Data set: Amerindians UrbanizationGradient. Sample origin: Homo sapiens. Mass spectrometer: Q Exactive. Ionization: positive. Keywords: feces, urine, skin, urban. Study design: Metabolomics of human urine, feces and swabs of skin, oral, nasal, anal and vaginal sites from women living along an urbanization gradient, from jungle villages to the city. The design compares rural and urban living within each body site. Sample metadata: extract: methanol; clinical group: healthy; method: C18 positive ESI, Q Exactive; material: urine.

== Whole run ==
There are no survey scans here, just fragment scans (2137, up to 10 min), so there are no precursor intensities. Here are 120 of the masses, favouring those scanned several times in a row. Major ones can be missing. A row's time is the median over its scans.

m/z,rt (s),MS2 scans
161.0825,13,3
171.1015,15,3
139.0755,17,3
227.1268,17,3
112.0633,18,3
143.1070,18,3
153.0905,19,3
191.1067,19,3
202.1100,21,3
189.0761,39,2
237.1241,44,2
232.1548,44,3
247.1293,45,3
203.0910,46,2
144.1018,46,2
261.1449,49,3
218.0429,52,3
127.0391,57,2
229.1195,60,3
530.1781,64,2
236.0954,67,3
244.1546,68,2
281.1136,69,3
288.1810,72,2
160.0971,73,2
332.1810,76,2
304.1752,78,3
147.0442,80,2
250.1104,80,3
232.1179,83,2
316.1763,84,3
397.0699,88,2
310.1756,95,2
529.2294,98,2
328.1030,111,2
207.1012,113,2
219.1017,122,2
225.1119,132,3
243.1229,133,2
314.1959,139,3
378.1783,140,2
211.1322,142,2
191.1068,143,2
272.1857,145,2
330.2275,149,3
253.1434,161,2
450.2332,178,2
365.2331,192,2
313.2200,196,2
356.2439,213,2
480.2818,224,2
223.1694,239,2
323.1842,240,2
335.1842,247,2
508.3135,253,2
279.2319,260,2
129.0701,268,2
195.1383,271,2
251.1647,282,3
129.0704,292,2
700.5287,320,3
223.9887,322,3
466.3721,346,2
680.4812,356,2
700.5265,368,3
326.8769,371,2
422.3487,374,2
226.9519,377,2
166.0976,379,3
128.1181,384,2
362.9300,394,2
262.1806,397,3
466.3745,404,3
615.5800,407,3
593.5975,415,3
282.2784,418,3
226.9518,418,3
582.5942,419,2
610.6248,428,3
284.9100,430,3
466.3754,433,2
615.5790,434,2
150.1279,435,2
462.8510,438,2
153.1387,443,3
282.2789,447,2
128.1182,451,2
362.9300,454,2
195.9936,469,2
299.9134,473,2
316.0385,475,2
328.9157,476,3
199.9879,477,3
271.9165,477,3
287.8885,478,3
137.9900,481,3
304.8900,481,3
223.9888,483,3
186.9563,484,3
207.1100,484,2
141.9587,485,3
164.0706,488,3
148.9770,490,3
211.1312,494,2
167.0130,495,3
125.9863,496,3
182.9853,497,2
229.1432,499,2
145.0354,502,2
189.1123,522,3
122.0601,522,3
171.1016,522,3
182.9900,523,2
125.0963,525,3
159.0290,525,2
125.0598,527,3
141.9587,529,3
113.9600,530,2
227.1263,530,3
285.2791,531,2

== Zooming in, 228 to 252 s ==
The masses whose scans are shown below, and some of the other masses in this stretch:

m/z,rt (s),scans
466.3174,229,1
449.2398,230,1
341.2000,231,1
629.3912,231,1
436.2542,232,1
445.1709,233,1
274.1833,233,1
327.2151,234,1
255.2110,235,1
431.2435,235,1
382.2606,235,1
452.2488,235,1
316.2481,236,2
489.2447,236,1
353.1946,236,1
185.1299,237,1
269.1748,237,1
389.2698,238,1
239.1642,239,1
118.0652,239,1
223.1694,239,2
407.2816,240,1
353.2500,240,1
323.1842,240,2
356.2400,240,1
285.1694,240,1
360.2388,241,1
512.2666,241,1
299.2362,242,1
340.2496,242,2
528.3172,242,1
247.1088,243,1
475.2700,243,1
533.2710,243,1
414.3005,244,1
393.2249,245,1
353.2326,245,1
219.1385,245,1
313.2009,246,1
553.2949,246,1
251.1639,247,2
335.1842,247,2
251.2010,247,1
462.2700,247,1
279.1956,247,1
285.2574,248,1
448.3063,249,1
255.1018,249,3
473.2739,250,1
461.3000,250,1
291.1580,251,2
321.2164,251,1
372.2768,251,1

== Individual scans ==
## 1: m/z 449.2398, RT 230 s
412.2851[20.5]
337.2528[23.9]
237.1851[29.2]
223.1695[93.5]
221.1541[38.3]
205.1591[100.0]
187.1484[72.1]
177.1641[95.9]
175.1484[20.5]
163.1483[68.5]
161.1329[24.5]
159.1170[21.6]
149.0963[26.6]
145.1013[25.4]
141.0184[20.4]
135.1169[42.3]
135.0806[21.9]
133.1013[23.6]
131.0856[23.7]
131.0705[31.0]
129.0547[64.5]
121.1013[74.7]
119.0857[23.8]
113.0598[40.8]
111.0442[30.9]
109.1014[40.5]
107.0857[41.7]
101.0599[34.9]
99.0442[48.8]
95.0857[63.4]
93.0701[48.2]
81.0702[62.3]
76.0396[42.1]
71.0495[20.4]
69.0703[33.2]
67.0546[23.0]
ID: Tentative composition C22H33N4O6+. The call may need more than this one scan.

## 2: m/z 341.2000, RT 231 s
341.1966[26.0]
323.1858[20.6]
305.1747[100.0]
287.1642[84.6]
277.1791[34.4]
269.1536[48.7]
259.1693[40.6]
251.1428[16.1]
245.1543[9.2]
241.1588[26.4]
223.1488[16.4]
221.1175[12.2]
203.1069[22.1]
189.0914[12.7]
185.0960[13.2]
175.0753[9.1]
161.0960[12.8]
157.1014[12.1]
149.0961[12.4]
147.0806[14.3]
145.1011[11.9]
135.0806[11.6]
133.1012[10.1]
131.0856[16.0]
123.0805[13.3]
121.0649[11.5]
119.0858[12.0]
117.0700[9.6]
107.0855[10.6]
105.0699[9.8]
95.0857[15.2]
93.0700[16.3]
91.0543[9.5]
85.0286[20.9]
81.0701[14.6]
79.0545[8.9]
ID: Fragments with one fitting formula: 131.0856 C10H11+, 95.0857 C7H11+, 93.0700 C7H9+, 85.0286 C4H5O2+, 81.0701 C6H9+.

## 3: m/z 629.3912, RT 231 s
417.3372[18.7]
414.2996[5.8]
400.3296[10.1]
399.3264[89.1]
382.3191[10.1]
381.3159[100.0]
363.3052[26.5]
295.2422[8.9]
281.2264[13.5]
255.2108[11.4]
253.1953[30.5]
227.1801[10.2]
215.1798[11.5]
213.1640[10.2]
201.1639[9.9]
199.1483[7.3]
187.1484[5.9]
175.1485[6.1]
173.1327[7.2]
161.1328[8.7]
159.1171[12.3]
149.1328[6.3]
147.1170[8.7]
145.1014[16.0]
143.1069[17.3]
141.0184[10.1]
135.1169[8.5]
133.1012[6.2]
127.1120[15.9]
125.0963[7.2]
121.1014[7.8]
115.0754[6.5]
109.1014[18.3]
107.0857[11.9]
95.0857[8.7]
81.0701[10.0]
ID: Assigned product ions: 417.3372 C27H45O3+, 399.3264 C27H43O2+, 253.1953 C19H25+, 109.1014 C8H13+. Ion C33H57O11+, likely [M+H]+ of C33H56O11; structure open. Class: Steroids and steroid derivatives.

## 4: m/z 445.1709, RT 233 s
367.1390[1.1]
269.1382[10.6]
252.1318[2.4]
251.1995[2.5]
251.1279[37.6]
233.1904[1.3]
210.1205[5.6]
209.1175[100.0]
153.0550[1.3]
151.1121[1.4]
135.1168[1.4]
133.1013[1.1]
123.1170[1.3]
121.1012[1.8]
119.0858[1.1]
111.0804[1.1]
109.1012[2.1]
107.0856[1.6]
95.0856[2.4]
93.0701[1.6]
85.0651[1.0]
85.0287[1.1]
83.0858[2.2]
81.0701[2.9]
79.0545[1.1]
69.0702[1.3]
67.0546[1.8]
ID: Losses from the precursor: C6H8O6 to 269.1382. Fragment formulas: 269.1382 C14H21O5+, 251.1279 C14H19O4+, 209.1175 C12H17O3+. Ion C20H29O11+, likely [M+H]+ of C20H28O11; structure open.
Structure candidates for C20H28O11 [M+H]+, most likely first:
0.11 CCCCCc1oc(CCC(=O)OC2OC(C(=O)O)C(O)C(O)C2O)c(C(=O)O)c1C (in silico)
0.89 not listed

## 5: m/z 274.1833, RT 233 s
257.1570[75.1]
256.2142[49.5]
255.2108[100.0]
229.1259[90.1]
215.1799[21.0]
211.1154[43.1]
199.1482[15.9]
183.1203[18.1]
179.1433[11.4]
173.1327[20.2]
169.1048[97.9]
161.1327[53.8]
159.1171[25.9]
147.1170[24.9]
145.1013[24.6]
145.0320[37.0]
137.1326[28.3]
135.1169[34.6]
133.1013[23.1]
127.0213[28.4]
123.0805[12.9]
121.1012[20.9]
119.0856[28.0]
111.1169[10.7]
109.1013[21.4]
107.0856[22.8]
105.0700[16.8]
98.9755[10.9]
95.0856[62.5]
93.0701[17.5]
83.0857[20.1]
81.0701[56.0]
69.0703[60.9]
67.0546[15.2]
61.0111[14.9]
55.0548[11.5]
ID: Losses from the precursor: NH3 to 257.1570, C2H7N to 229.1259, C3H9NO2 to 183.1203. Fragments: 257.1570 C14H25O2S+, 229.1259 C12H21O2S+, 169.1048 C10H17S+. The ion is C14H28NO2S+.

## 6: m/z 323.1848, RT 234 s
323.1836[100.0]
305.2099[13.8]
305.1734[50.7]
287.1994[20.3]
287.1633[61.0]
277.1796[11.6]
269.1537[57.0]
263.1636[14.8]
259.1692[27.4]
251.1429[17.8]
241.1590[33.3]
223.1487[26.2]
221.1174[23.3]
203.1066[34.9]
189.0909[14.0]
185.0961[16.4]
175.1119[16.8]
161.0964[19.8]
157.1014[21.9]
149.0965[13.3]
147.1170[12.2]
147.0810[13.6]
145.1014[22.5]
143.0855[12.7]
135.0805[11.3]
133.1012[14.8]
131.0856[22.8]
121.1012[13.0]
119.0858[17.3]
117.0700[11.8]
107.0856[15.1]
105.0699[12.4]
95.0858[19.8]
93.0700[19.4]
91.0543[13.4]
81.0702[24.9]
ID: Losses from the precursor: H2O to 305.1734, 2 H2O to 287.1633, 3 H2O to 269.1537, CH2O2 + H2O to 259.1692. Fragments with one fitting formula: 157.1014 C12H13+, 145.1014 C11H13+, 131.0856 C10H11+, 95.0858 C7H11+, 81.0702 C6H9+.

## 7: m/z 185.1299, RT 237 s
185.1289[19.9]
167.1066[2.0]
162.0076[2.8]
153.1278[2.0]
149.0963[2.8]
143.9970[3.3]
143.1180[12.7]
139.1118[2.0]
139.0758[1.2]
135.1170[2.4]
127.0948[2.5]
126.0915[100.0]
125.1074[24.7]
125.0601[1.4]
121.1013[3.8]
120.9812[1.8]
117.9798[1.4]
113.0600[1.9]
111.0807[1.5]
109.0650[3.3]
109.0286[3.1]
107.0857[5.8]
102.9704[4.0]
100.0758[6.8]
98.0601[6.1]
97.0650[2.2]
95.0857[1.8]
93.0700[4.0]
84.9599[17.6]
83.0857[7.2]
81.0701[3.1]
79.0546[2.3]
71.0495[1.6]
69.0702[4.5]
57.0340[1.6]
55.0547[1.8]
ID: Ion C9H17N2O2+, likely [M+H]+ of C9H16N2O2; structure open.
Structure candidates for C9H16N2O2 [M+H]+, most likely first:
0.35 N-[3-(2-oxopyrrolidin-1-yl)propyl]acetamide, CC(=O)NCCCN1CCCC1=O
0.65 not listed

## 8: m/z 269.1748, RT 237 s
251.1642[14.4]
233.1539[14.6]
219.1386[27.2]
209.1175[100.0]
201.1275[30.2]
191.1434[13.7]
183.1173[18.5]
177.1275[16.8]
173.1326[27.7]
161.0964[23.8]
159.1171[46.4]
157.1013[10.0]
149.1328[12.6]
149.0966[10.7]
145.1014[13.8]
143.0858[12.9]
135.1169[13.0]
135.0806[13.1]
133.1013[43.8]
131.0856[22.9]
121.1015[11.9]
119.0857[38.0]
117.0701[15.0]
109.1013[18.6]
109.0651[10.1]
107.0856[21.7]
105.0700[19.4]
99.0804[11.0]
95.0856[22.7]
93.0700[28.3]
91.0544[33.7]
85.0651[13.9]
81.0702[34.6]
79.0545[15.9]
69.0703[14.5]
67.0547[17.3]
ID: Ion C15H25O4+, likely [M+H]+ of C15H24O4; structure open.

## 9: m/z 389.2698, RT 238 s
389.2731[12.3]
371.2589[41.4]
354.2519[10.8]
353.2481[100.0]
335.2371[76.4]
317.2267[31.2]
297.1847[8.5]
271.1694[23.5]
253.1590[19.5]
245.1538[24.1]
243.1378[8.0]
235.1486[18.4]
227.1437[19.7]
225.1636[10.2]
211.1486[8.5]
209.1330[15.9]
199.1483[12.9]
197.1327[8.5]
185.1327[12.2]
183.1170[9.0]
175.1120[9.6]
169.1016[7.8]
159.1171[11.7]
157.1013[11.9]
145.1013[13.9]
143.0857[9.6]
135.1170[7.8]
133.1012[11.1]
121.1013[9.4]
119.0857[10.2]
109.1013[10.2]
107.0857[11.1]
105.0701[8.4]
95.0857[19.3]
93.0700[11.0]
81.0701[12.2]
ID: The ion is C24H37O4+. Class: Steroids and steroid derivatives.

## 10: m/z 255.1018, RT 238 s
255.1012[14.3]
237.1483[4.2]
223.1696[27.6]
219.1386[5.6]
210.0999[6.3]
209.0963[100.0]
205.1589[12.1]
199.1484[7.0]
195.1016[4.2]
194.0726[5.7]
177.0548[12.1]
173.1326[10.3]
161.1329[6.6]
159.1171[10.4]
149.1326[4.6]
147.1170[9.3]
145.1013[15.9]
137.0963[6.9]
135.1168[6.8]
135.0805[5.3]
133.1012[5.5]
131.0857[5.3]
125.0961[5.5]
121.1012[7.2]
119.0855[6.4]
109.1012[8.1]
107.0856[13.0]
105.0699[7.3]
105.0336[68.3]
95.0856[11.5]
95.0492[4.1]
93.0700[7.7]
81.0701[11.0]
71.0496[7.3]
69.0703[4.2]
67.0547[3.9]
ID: Losses from the precursor: CH2O2 to 209.0963, C6H6 to 177.0548. Tentatively Ketoprofen, CC(C(=O)O)c1cccc(C(=O)c2ccccc2)c1 (C16H14O3, [M+H]+). Class: Benzene and substituted derivatives.
Structure candidates for C16H14O3 [M+H]+, most likely first:
0.69 Ketoprofen, CC(C(=O)O)c1cccc(C(=O)c2ccccc2)c1
0.31 not listed

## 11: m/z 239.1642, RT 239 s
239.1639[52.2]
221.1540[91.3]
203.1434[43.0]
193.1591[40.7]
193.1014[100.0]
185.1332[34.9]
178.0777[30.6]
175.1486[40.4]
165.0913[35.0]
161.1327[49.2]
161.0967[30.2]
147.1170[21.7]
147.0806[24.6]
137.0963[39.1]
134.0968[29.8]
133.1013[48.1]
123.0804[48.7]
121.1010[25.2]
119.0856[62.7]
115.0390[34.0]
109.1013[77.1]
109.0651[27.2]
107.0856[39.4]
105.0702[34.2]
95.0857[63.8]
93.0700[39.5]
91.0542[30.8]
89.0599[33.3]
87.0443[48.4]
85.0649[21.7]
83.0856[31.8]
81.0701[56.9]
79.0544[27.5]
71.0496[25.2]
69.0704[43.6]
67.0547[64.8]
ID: Losses from the precursor: H2O to 221.1540, 2 H2O to 203.1434, CH2O2 to 193.1591, CH2O2 + H2O to 175.1486. The ion is C14H23O3+. May be an in-source fragment.

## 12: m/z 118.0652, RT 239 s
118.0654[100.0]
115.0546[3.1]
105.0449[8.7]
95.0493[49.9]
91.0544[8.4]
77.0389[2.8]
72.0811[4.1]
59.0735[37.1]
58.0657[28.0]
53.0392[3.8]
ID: Losses from the precursor: HCN to 91.0544. Fragment formulas: 91.0544 C7H7+, 77.0389 C6H5+, 53.0392 C4H5+. The ion is C8H8N+.

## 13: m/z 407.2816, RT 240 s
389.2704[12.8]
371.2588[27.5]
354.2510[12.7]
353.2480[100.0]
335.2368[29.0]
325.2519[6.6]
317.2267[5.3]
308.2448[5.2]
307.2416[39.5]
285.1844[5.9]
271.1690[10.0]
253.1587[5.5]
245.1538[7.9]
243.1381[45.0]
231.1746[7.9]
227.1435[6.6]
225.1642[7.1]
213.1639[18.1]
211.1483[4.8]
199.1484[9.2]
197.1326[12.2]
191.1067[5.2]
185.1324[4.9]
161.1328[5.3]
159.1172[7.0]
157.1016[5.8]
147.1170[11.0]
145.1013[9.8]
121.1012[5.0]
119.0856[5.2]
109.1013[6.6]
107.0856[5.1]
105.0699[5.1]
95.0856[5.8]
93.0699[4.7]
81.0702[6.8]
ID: Putatively 3-alpha-7-beta-12-keto (C24H38O5, [M+H]+): CC(CCC(=O)O)C1CCC2C3C(O)CC4CC(O)CCC4(C)C3CC(=O)C12C. Compound class: Lipids and lipid-like molecules > Steroids and steroid derivatives.

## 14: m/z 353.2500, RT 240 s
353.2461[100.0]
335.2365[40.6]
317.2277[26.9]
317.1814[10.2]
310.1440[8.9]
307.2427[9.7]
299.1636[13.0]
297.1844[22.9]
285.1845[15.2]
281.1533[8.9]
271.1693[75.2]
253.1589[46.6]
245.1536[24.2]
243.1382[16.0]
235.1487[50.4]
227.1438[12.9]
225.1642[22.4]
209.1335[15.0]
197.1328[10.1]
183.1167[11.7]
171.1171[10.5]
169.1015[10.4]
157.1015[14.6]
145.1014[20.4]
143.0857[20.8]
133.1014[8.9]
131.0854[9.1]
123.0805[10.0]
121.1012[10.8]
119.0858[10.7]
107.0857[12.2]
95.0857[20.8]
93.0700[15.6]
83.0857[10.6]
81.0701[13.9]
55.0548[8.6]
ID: Assigned product ions: 335.2365 C24H31O+, 317.2277 C24H29+, 271.1693 C18H23O2+, 253.1589 C18H21O+, 245.1536 C16H21O2+, 235.1487 C18H19+. The ion is C24H33O2+. Class: Steroids and steroid derivatives.

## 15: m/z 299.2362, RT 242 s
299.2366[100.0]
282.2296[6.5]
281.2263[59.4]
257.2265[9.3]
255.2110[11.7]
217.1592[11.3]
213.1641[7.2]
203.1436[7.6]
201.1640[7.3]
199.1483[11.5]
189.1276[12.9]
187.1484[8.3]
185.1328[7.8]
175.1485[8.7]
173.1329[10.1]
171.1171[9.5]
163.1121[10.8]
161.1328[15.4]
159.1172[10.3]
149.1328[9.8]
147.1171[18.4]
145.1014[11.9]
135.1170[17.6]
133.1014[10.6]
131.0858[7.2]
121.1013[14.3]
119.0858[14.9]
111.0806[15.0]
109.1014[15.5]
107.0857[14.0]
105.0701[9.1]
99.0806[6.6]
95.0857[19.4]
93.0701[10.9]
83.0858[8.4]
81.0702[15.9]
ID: Assigned ions: 281.2263 C21H29+, 95.0857 C7H11+. The ion is C21H31O+.

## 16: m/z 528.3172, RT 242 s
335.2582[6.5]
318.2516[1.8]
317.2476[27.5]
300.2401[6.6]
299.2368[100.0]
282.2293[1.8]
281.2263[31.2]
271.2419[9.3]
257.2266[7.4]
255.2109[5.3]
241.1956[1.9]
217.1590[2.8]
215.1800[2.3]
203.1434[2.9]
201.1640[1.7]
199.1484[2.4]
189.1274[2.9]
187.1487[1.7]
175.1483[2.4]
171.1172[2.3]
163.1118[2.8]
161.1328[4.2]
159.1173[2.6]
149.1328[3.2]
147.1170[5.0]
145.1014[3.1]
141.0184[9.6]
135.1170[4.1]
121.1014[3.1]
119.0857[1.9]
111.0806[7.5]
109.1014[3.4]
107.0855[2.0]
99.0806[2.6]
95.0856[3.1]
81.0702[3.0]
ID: Ion C27H46NO9+, likely [M+NH4]+ of C27H42O9; structure open. Class: Steroids and steroid derivatives.

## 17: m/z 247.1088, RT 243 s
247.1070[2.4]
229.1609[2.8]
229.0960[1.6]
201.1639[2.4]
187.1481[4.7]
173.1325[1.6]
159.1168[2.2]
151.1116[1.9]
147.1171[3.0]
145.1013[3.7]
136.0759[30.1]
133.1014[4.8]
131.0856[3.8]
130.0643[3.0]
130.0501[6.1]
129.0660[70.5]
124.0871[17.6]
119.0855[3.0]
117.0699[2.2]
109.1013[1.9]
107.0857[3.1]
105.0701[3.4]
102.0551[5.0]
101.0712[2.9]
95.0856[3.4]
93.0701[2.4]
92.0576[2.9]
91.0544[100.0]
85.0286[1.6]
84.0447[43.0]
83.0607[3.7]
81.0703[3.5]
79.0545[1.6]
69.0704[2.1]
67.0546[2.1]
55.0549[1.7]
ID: Ion C13H15N2O3+, likely [M+H]+ of C13H14N2O3; structure open. Class: Carboxylic acids and derivatives.
Structure candidates, most likely first:
0.42 Antineoplaston A10, O=C1CCC(NC(=O)Cc2ccccc2)C(=O)N1 as [M+H]+
0.39 Phenylacetylglutamine, NC(=O)CCC(NC(=O)Cc1ccccc1)C(=O)O as [M+H-H2O]+
0.19 not listed

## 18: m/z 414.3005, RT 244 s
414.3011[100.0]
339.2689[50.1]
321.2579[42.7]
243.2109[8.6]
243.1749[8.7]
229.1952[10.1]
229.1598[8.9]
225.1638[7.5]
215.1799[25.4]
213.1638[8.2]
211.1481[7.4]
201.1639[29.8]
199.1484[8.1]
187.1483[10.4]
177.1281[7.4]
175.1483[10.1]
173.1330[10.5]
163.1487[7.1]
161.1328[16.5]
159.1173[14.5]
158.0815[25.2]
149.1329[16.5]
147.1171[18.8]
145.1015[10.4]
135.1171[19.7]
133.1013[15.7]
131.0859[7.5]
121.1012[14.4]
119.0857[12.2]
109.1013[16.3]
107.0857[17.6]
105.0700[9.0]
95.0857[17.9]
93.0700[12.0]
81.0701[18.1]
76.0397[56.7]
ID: The ion is C26H40NO3+. Class: Steroids and steroid derivatives.

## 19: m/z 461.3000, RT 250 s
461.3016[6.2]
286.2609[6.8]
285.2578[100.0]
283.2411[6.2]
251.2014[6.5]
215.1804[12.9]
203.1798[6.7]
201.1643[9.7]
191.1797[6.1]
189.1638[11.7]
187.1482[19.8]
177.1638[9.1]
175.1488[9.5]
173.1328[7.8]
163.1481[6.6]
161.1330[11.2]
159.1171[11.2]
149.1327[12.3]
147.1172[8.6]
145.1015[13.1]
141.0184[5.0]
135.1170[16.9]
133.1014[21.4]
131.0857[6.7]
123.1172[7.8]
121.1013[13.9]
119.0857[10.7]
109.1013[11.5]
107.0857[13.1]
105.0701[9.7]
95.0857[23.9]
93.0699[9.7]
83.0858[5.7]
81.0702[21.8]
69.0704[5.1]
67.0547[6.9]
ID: Fragments with one fitting formula: 135.1170 C10H15+, 133.1014 C10H13+, 121.1013 C9H13+, 95.0857 C7H11+, 81.0702 C6H9+. Formula candidates: C26H41N2O5+ 0.20.

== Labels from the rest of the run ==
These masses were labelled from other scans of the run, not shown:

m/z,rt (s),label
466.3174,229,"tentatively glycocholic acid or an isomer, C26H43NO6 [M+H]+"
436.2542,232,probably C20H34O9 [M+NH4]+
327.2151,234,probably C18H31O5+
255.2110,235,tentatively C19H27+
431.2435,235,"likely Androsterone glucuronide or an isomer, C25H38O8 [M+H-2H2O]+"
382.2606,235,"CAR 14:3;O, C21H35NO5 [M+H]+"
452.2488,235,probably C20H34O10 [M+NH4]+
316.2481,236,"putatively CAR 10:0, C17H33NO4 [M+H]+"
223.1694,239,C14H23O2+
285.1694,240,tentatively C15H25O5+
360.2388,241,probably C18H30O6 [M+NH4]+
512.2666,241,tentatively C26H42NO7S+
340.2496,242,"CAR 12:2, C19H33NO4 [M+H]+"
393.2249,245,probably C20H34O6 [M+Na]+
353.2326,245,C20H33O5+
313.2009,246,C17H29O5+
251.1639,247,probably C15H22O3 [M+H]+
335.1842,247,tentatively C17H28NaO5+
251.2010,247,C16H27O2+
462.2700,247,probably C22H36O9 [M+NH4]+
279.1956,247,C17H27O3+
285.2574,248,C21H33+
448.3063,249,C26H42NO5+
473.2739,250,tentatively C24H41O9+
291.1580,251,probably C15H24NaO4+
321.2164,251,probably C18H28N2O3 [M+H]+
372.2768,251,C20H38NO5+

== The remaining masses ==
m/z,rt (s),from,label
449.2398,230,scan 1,tentatively C22H33N4O6+
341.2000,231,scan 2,unassigned
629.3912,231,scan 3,probably C33H56O11 [M+H]+
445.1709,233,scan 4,probably C20H28O11 [M+H]+
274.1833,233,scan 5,C14H28NO2S+
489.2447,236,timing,probably [M+Na]+ of the molecule that gives 431.2435 (likely Androsterone glucuronide or an isomer)
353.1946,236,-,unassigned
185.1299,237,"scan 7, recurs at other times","probably C9H16N2O2 [M+H]+ (perhaps background, or a peak's tail)"
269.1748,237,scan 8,probably C15H24O4 [M+H]+
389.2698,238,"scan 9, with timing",probably [M+H-H2O]+ of the molecule that gives 407.2816 (putatively 3-alpha-7-beta-12-keto)
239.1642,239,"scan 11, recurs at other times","C14H23O3+ (perhaps background, or a peak's tail)"
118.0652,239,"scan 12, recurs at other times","probably C8H8N+ (perhaps background, or a peak's tail)"
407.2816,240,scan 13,"putatively 3-alpha-7-beta-12-keto, C24H38O5 [M+H]+"
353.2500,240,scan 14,C24H33O2+
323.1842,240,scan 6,unassigned
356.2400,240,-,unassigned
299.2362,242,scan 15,C21H31O+
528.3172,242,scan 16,probably C27H42O9 [M+NH4]+
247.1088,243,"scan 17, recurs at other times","probably C13H14N2O3 [M+H]+ (perhaps background, or a peak's tail)"
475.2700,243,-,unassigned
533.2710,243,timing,probably [M+Na]+ of the molecule that gives 528.3172 (C27H42O9)
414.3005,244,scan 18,C26H40NO3+
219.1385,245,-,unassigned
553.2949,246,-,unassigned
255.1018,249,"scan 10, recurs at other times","tentatively Ketoprofen, C16H14O3 [M+H]+ (perhaps background, or a peak's tail)"
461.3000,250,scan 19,unassigned

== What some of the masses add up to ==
- At 235 s, 2 masses probably come from one molecule, likely Androsterone glucuronide or an isomer (C25H38O8): 431.2435 [M+H-2H2O]+ and 489.2447 [M+Na]+.
- At 240 s, 2 masses probably come from one molecule, putatively 3-alpha-7-beta-12-keto (C24H38O5): 407.2816 [M+H]+ and 389.2698 [M+H-H2O]+.
- At 242 s, 2 masses probably come from one molecule, C27H42O9: 528.3172 [M+NH4]+ and 533.2710 [M+Na]+.